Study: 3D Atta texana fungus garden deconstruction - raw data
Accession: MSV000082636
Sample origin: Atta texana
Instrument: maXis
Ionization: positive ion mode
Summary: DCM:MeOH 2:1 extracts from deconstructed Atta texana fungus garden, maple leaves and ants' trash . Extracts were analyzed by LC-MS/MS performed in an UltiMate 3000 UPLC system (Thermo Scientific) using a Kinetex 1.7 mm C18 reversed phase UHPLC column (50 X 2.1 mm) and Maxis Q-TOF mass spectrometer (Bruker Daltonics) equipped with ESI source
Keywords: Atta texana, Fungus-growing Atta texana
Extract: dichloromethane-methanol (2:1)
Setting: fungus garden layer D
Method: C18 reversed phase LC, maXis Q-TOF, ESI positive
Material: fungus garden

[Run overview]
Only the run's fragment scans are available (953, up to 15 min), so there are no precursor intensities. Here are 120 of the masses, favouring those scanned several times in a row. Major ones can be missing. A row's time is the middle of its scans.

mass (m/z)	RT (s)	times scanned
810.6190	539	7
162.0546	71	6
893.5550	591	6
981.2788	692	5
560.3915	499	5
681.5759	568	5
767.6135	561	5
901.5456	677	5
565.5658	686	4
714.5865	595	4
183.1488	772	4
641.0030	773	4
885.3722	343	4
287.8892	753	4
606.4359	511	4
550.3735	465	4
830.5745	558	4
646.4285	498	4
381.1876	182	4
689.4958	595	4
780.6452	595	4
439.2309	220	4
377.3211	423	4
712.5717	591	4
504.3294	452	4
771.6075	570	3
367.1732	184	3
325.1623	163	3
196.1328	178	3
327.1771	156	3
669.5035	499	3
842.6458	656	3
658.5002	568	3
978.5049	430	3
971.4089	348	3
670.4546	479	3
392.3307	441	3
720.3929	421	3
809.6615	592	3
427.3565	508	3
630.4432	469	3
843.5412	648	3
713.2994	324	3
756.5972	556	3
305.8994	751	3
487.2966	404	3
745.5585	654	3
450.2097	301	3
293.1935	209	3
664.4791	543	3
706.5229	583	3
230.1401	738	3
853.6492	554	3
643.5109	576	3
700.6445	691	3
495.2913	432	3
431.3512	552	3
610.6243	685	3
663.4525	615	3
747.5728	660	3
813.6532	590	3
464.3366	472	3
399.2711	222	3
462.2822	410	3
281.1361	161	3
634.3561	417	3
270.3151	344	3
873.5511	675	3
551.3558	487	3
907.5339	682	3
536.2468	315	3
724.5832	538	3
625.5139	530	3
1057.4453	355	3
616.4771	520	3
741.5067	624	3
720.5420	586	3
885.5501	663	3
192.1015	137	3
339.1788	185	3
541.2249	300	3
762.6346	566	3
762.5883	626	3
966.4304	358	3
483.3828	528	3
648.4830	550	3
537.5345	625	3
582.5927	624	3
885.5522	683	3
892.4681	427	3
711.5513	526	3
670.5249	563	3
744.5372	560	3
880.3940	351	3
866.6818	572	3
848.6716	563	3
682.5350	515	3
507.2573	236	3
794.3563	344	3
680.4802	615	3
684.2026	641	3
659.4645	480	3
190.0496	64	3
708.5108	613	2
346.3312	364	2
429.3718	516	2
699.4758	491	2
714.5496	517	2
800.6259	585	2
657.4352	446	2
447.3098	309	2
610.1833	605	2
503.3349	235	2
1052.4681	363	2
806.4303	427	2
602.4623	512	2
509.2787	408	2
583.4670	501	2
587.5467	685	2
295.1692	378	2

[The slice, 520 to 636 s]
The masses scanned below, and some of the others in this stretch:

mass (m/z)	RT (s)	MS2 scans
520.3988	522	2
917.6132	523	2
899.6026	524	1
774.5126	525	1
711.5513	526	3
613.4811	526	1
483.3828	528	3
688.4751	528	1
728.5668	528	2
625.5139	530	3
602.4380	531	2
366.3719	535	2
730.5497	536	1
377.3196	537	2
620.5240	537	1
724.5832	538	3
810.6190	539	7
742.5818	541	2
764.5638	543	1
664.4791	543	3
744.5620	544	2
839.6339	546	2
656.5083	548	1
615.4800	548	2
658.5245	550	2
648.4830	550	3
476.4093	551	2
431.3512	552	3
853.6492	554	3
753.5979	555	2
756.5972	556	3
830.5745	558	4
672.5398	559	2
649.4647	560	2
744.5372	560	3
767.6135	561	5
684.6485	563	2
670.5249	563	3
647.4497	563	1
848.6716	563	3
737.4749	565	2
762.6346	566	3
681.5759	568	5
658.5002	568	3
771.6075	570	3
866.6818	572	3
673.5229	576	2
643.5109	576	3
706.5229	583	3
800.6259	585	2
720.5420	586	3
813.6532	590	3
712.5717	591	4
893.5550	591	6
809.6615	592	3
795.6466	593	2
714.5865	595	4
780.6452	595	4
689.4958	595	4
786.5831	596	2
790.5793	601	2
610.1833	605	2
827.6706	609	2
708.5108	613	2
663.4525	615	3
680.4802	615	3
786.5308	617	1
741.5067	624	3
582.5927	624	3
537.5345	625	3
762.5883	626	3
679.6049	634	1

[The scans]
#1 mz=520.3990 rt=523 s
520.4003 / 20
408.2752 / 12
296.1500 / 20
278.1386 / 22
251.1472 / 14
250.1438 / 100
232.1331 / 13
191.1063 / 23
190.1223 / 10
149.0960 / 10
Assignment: Tentative formulas, best first: C31H54NO5+, score 0.88. If C31H54NO5+: fragments: 408.2752 C23H38NO5+, 296.1500 C15H22NO5+, 278.1386 C15H20NO4+, 250.1438 C14H20NO3+, 232.1331 C14H18NO2+, 191.1063 C12H15O2+, 190.1223 C12H16NO+, 149.0960 C10H13O+. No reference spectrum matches.

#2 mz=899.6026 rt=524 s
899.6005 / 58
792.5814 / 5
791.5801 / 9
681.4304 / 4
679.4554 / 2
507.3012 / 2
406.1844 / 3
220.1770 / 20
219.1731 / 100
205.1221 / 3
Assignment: Ion formula probably C56H83O9+. Another ion of the same compound would help confirm this.
Peaks:
899.6005 = C56H83O9+ precursor
791.5801 = C50H79O7+
219.1731 = C15H23O+

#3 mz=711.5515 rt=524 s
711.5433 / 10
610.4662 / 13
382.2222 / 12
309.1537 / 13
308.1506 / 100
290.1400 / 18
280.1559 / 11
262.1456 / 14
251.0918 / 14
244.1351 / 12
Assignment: Tentative formulas, best first: C40H75N2O8+, score 0.38. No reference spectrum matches.

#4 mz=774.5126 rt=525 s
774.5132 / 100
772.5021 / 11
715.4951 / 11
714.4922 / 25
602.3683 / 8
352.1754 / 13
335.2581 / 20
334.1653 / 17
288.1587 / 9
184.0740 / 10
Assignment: Mass differences fit C2H4O2 to 714.4922. No formula scored well. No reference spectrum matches.

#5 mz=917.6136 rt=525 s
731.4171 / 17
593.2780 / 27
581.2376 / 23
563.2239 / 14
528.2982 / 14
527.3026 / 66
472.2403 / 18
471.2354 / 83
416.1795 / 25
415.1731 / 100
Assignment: Ion formula probably C56H85O10+.
Ranked candidates for C56H84O10 [M+H]+:
CC(C)(C)c1cc(CCC(=O)OCC(CO)(COC(=O)CCc2cc(C(C)(C)C)c(O)c(C(C)(C)C)c2)COC(=O)CCc2cc(C(C)(C)C)c(O)c(C(C)(C)C)c2)cc(C(C)(C)C)c1O: 0.41
something else: 0.59
Peaks:
731.4171 = C44H59O9+
581.2376 = C32H37O10+
527.3026 = C31H43O7+
471.2354 = C27H35O7+
415.1731 = C23H27O7+

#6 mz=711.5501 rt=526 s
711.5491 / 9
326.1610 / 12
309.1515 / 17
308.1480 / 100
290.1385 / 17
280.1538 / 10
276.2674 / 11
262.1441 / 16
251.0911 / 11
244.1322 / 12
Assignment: Tentative formulas, best first: C40H75N2O8+, score 0.37. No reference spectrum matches.

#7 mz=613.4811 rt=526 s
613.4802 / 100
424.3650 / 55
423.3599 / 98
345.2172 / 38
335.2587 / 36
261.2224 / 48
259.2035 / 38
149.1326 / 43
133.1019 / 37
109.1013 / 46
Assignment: Ion formula probably C39H65O5+.
Peaks:
613.4802 = C39H65O5+ precursor
423.3599 = C30H47O+
335.2587 = C21H35O3+
261.2224 = C18H29O+
149.1326 = C11H17+
133.1019 = C10H13+
109.1013 = C8H13+

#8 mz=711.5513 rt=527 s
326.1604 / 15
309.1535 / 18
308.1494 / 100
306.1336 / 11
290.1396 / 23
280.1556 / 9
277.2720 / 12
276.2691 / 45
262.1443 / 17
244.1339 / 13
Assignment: Tentative formulas, best first: C40H75N2O8+, score 0.34. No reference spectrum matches.

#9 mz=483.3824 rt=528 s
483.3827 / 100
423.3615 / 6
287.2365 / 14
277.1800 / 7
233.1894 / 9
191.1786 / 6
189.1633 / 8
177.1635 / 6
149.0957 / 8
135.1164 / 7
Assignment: Tentatively CC(=O)OC1CCC2(C)C(CCC3(C)C2C(=O)C=C2C4C(C)C(C)CCC4(C)CCC23C)C1(C)C or a related isomer (C32H50O3, [M+H]+).
Ranked candidates for C32H50O3 [M+H]+:
CC(=O)OC1CCC2(C)C(CCC3(C)C2C(=O)C=C2C4C(C)C(C)CCC4(C)CCC23C)C1(C)C: 0.17
CC(=O)OC1CCC2(C)C(CCC3(C)C2C(=O)C=C2C4CC(C)(C)CCC4(C)CCC23C)C1(C)C: 0.09
CC(=O)OC1CCC2(C)C3=CC(=O)C4C5CC(C)(C)CCC5(C)CCC4(C)C3(C)CCC2C1(C)C: 0.04
CC(=O)OC1CCC2(C)C(CCC3(C)C2C(=O)C=C2C4C(C(C)C)CCC4(C)CCC23C)C1(C)C: 0.04
something else: 0.66
Peaks:
483.3827 = C32H51O3+ precursor
423.3615 = C30H47O+
287.2365 = C20H31O+
277.1800 = C17H25O3+
233.1894 = C16H25O+
191.1786 = C14H23+
189.1633 = C14H21+
177.1635 = C13H21+
149.0957 = C10H13O+
135.1164 = C10H15+

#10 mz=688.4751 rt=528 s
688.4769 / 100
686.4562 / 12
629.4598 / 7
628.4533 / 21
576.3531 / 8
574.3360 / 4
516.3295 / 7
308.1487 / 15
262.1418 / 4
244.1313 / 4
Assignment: Mass differences fit C2H4O2 to 628.4533. Tentative formulas, best first: C33H71NO11P+, score 0.30; C38H67NNaO8+, score 0.15. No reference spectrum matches.

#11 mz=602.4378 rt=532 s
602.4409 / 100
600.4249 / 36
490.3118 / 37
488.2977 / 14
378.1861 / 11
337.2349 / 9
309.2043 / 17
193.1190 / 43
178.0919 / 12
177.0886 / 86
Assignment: Ion formula probably C34H61NNaO6+. This scan alone may not settle the call.
Peaks:
602.4409 = C34H61NNaO6+ precursor
490.3118 = C26H45NNaO6+
488.2977 = C26H43NNaO6+
337.2349 = C18H34NaO4+
193.1190 = C10H18NaO2+
177.0886 = C9H14NaO2+

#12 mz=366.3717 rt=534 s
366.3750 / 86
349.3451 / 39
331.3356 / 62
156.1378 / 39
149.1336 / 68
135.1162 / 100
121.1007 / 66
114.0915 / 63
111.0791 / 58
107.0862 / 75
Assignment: A weak lead: FA 24:1 amide, C24H47NO, [M+H]+.
Peaks:
366.3750 = C24H48NO+ precursor
349.3451 = C24H45O+
331.3356 = C24H43+
156.1378 = C9H18NO+
135.1162 = C10H15+
121.1007 = C9H13+
114.0915 = C6H12NO+
107.0862 = C8H11+

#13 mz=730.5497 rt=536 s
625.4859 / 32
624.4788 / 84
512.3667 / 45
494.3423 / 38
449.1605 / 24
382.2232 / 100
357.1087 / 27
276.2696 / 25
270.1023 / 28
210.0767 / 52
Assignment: No formula scored well. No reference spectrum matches.

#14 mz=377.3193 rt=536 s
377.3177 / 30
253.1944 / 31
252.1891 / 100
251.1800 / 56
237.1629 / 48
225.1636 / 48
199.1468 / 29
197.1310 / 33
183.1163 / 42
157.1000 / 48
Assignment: Ion formula probably C28H41+. This scan alone may not settle the call.

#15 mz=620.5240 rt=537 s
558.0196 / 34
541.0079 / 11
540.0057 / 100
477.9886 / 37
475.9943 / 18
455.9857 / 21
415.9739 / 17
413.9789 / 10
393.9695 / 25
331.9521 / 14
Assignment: Ion formula probably C38H70NO5+. Some main peaks are unassigned, so the spectrum may be mixed.

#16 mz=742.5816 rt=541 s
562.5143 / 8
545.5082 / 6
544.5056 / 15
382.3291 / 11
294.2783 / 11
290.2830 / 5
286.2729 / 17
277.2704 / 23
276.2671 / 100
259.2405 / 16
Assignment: Lipid HexCer 36:2;O3 (C42H79NO9, [M+H]+); chains and positions are not fixed.
Peaks:
294.2783 = C19H36NO+
290.2830 = C20H36N+
286.2729 = C17H36NO2+
276.2671 = C19H34N+
259.2405 = C19H31+

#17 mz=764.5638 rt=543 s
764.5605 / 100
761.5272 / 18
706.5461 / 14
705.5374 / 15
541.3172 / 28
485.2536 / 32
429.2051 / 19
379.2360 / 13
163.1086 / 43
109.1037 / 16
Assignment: Comes out with scan 16, and the two masses fit one molecule, C42H79NO9, as [M+H]+ there and [M+Na]+ here. The ion is then C42H79NNaO9+.

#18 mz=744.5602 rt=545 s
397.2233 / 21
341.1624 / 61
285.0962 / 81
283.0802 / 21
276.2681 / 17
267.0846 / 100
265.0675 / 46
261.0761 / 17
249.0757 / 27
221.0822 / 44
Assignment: No formula scored well. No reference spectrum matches.

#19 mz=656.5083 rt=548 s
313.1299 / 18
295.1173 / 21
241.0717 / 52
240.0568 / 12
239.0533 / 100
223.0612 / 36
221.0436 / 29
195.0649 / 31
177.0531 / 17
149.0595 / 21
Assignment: Ion formula probably C37H70NO8+.

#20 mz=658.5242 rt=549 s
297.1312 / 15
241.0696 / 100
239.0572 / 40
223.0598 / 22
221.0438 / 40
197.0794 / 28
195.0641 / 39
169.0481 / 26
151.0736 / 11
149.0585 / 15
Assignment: Ion formula probably C37H72NO8+.
Peaks:
241.0696 = C11H13O6+
223.0598 = C11H11O5+
221.0438 = C11H9O5+
195.0641 = C10H11O4+

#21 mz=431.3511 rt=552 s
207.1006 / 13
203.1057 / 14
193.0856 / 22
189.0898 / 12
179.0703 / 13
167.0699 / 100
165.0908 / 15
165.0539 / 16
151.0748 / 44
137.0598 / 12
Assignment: Ion C28H47O3+, likely [M+H]+ of C28H46O3; structure open.
Ranked candidates for C28H46O3 [M+H]+:
CC1=C(C)C2=C(CCC(C)(CCCC(C)CCCC(C)CCCC(C)C)O2)C(=O)C1=O: 0.11
CC(=CCC1=C(O)C(C)=C(C)C(=O)C1=O)CCCC(C)CCCC(C)CCCC(C)C: 0.06
Cc1c(O)cc2c(c1C)OC(C)(CCCC(C)CCCC(C)CCCC(C)C)CC2=O: 0.05
Cc1c(O)cc2c(c1C=O)OC(C)(CCCC(C)CCCC(C)CCCC(C)C)CC2: 0.03
something else: 0.75
Peaks:
207.1006 = C12H15O3+
203.1057 = C13H15O2+
193.0856 = C11H13O3+
179.0703 = C10H11O3+
167.0699 = C9H11O3+
165.0908 = C10H13O2+
165.0539 = C9H9O3+
151.0748 = C9H11O2+
137.0598 = C8H9O2+

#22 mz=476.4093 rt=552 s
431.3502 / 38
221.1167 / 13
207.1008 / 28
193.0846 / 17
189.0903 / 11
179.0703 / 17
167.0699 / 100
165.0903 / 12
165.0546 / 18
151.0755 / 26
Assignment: Ion formula probably C30H54NO3+. This scan alone may not settle the call.
Peaks:
431.3502 = C28H47O3+
221.1167 = C13H17O3+
207.1008 = C12H15O3+
189.0903 = C12H13O2+
179.0703 = C10H11O3+
167.0699 = C9H11O3+
165.0903 = C10H13O2+
165.0546 = C9H9O3+
151.0755 = C9H11O2+

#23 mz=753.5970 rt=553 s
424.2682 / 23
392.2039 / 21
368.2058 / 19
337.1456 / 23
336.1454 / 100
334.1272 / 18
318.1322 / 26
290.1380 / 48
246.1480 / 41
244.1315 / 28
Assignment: Probably HexCer 37:4;O2, C43H77NO8, as [M+NH4]+. This scan alone may not settle the call.
Peaks:
424.2682 = C23H38NO6+
368.2058 = C19H30NO6+
336.1454 = C17H22NO6+
334.1272 = C17H20NO6+
318.1322 = C17H20NO5+
290.1380 = C16H20NO4+
246.1480 = C15H20NO2+

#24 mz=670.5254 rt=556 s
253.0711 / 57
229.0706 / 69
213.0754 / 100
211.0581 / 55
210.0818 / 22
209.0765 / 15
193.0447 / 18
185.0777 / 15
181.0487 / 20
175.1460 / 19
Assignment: Ion formula probably C38H72NO8+. This scan alone may not settle the call.
Ranked candidates for C38H68O8 [M+NH4]+:
CCCCCCCCCCCCC(O)C1CCC(C(O)CCCC2OC(C)(C)OC2CCCCCC(O)CC2=CC(C)OC2=O)O1: 0.13
CCCCCCCCCCCCC(O)C1CCC(C(O)CCC2CC(CCCCCC(O)CC3=CC(C)OC3=O)OC(C)(C)O2)O1: 0.08
CCCCCCCCCCCCC1OC(C)(C)OC1CCC(O)C1CCC(CC(O)CCCCCC(O)CC2=CC(C)OC2=O)O1: 0.06
CCCCCCCCCCCCC(O)C1CCC(C(O)CCC(O)C2CCC(CCCCCCC(O)CC3=CC(C)OC3=O)O2)O1: 0.04
something else: 0.69
Peaks:
253.0711 = C12H13O6+
229.0706 = C10H13O6+
213.0754 = C10H13O5+
181.0487 = C9H9O4+

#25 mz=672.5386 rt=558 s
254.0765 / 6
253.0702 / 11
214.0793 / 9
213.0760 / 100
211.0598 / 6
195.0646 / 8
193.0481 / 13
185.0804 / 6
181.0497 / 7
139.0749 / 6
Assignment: Ion formula probably C38H74NO8+.
Peaks:
253.0702 = C12H13O6+
213.0760 = C10H13O5+
211.0598 = C10H11O5+
195.0646 = C10H11O4+
185.0804 = C9H13O4+
181.0497 = C9H9O4+
139.0749 = C8H11O2+

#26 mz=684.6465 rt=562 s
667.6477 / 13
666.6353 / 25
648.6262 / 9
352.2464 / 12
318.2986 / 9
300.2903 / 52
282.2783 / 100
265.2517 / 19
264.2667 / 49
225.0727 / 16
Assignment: A weak lead: Cer 42:0;O4, C42H85NO5, [M+H]+.
Peaks:
648.6262 = C42H82NO3+
318.2986 = C18H40NO3+
300.2903 = C18H38NO2+
282.2783 = C18H36NO+
265.2517 = C18H33O+

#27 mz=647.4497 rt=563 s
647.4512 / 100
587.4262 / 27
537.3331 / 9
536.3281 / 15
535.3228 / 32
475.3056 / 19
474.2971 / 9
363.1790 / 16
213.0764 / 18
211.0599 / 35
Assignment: Ion C36H64NaO8+, likely [M+Na]+ of C36H64O8; structure open. This scan alone may not settle the call.
Peaks:
647.4512 = C36H64NaO8+ precursor
587.4262 = C34H60NaO6+
535.3228 = C28H48NaO8+
474.2971 = C26H43NaO6+•
363.1790 = C18H28NaO6+
213.0764 = C10H13O5+
211.0599 = C10H11O5+

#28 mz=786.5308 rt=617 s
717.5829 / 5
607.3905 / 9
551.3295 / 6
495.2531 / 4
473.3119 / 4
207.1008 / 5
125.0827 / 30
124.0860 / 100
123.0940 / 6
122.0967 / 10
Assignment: Fragments with one fitting formula: 124.0860 C6H10N3+, 122.0967 C8H12N+. No formula scored well. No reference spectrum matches.

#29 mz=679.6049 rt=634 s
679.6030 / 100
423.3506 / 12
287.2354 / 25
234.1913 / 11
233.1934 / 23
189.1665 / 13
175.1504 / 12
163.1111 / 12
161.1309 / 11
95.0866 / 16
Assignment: Ion formula probably C46H79O3+. This scan alone may not settle the call.

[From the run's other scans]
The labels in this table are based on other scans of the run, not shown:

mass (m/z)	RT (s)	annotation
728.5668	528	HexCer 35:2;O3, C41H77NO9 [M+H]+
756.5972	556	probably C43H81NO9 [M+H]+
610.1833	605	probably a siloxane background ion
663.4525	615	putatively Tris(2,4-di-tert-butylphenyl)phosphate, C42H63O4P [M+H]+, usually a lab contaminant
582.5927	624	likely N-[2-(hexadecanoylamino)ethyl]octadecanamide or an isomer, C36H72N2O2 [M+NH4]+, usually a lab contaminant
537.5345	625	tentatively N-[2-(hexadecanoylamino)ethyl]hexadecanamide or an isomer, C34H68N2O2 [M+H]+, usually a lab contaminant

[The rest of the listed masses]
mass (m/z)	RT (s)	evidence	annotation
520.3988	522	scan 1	unassigned
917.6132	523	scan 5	tentatively C56H85O10+
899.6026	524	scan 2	tentatively C56H83O9+
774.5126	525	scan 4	unassigned
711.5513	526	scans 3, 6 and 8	unassigned
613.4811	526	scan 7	tentatively C39H65O5+
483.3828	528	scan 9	tentatively CC(=O)OC1CCC2(C)C(CCC3(C)C2C(=O)C=C2C4C(C)C(C)CCC4(C)CCC23C)C1(C)C or an isomer, C32H50O3 [M+H]+
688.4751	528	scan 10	unassigned
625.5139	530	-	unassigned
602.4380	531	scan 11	tentatively C34H61NNaO6+
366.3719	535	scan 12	tentatively FA 24:1 amide, C24H47NO [M+H]+, usually a lab contaminant
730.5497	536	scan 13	unassigned
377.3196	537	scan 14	tentatively C28H41+
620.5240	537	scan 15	tentatively C38H70NO5+ (the spectrum may be mixed)
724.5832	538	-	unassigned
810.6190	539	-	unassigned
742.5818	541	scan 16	HexCer 36:2;O3, C42H79NO9 [M+H]+
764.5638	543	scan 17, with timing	probably [M+Na]+ of the molecule that gives 742.5818 (HexCer 36:2;O3)
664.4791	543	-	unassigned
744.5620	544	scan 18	unassigned
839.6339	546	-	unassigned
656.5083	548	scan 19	tentatively C37H70NO8+
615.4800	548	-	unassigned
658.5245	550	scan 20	tentatively C37H72NO8+
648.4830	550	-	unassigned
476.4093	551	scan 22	tentatively C30H54NO3+
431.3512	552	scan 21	probably C28H46O3 [M+H]+
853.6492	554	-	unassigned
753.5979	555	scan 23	likely HexCer 37:4;O2, C43H77NO8 [M+NH4]+
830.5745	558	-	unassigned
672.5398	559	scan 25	tentatively C38H74NO8+
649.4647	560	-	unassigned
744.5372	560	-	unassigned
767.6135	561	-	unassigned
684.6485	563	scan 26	tentatively Cer 42:0;O4, C42H85NO5 [M+H]+
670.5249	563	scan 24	tentatively C38H72NO8+
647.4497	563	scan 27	probably C36H64O8 [M+Na]+
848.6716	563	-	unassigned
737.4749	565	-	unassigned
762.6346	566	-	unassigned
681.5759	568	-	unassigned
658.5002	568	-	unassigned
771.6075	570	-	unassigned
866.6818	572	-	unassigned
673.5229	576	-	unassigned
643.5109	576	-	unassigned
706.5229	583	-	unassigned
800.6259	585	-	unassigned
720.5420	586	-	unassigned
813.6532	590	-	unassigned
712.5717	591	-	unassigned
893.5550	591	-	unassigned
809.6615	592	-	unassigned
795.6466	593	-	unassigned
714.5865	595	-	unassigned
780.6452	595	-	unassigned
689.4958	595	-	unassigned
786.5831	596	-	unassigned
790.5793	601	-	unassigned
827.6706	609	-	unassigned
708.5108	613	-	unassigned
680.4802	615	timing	probably [M+NH4]+ of the molecule that gives 663.4525 (putatively Tris(2,4-di-tert-butylphenyl)phosphate), usually a lab contaminant
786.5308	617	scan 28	unassigned
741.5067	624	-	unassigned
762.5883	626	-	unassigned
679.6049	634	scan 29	tentatively C46H79O3+

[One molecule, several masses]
- At 541 s, 2 masses probably come from one molecule, HexCer 36:2;O3 (C42H79NO9): 742.5818 [M+H]+ and 764.5638 [M+Na]+.
- At 615 s, 2 masses probably come from one molecule, putatively Tris(2,4-di-tert-butylphenyl)phosphate (C42H63O4P), usually a lab contaminant: 663.4525 [M+H]+ and 680.4802 [M+NH4]+.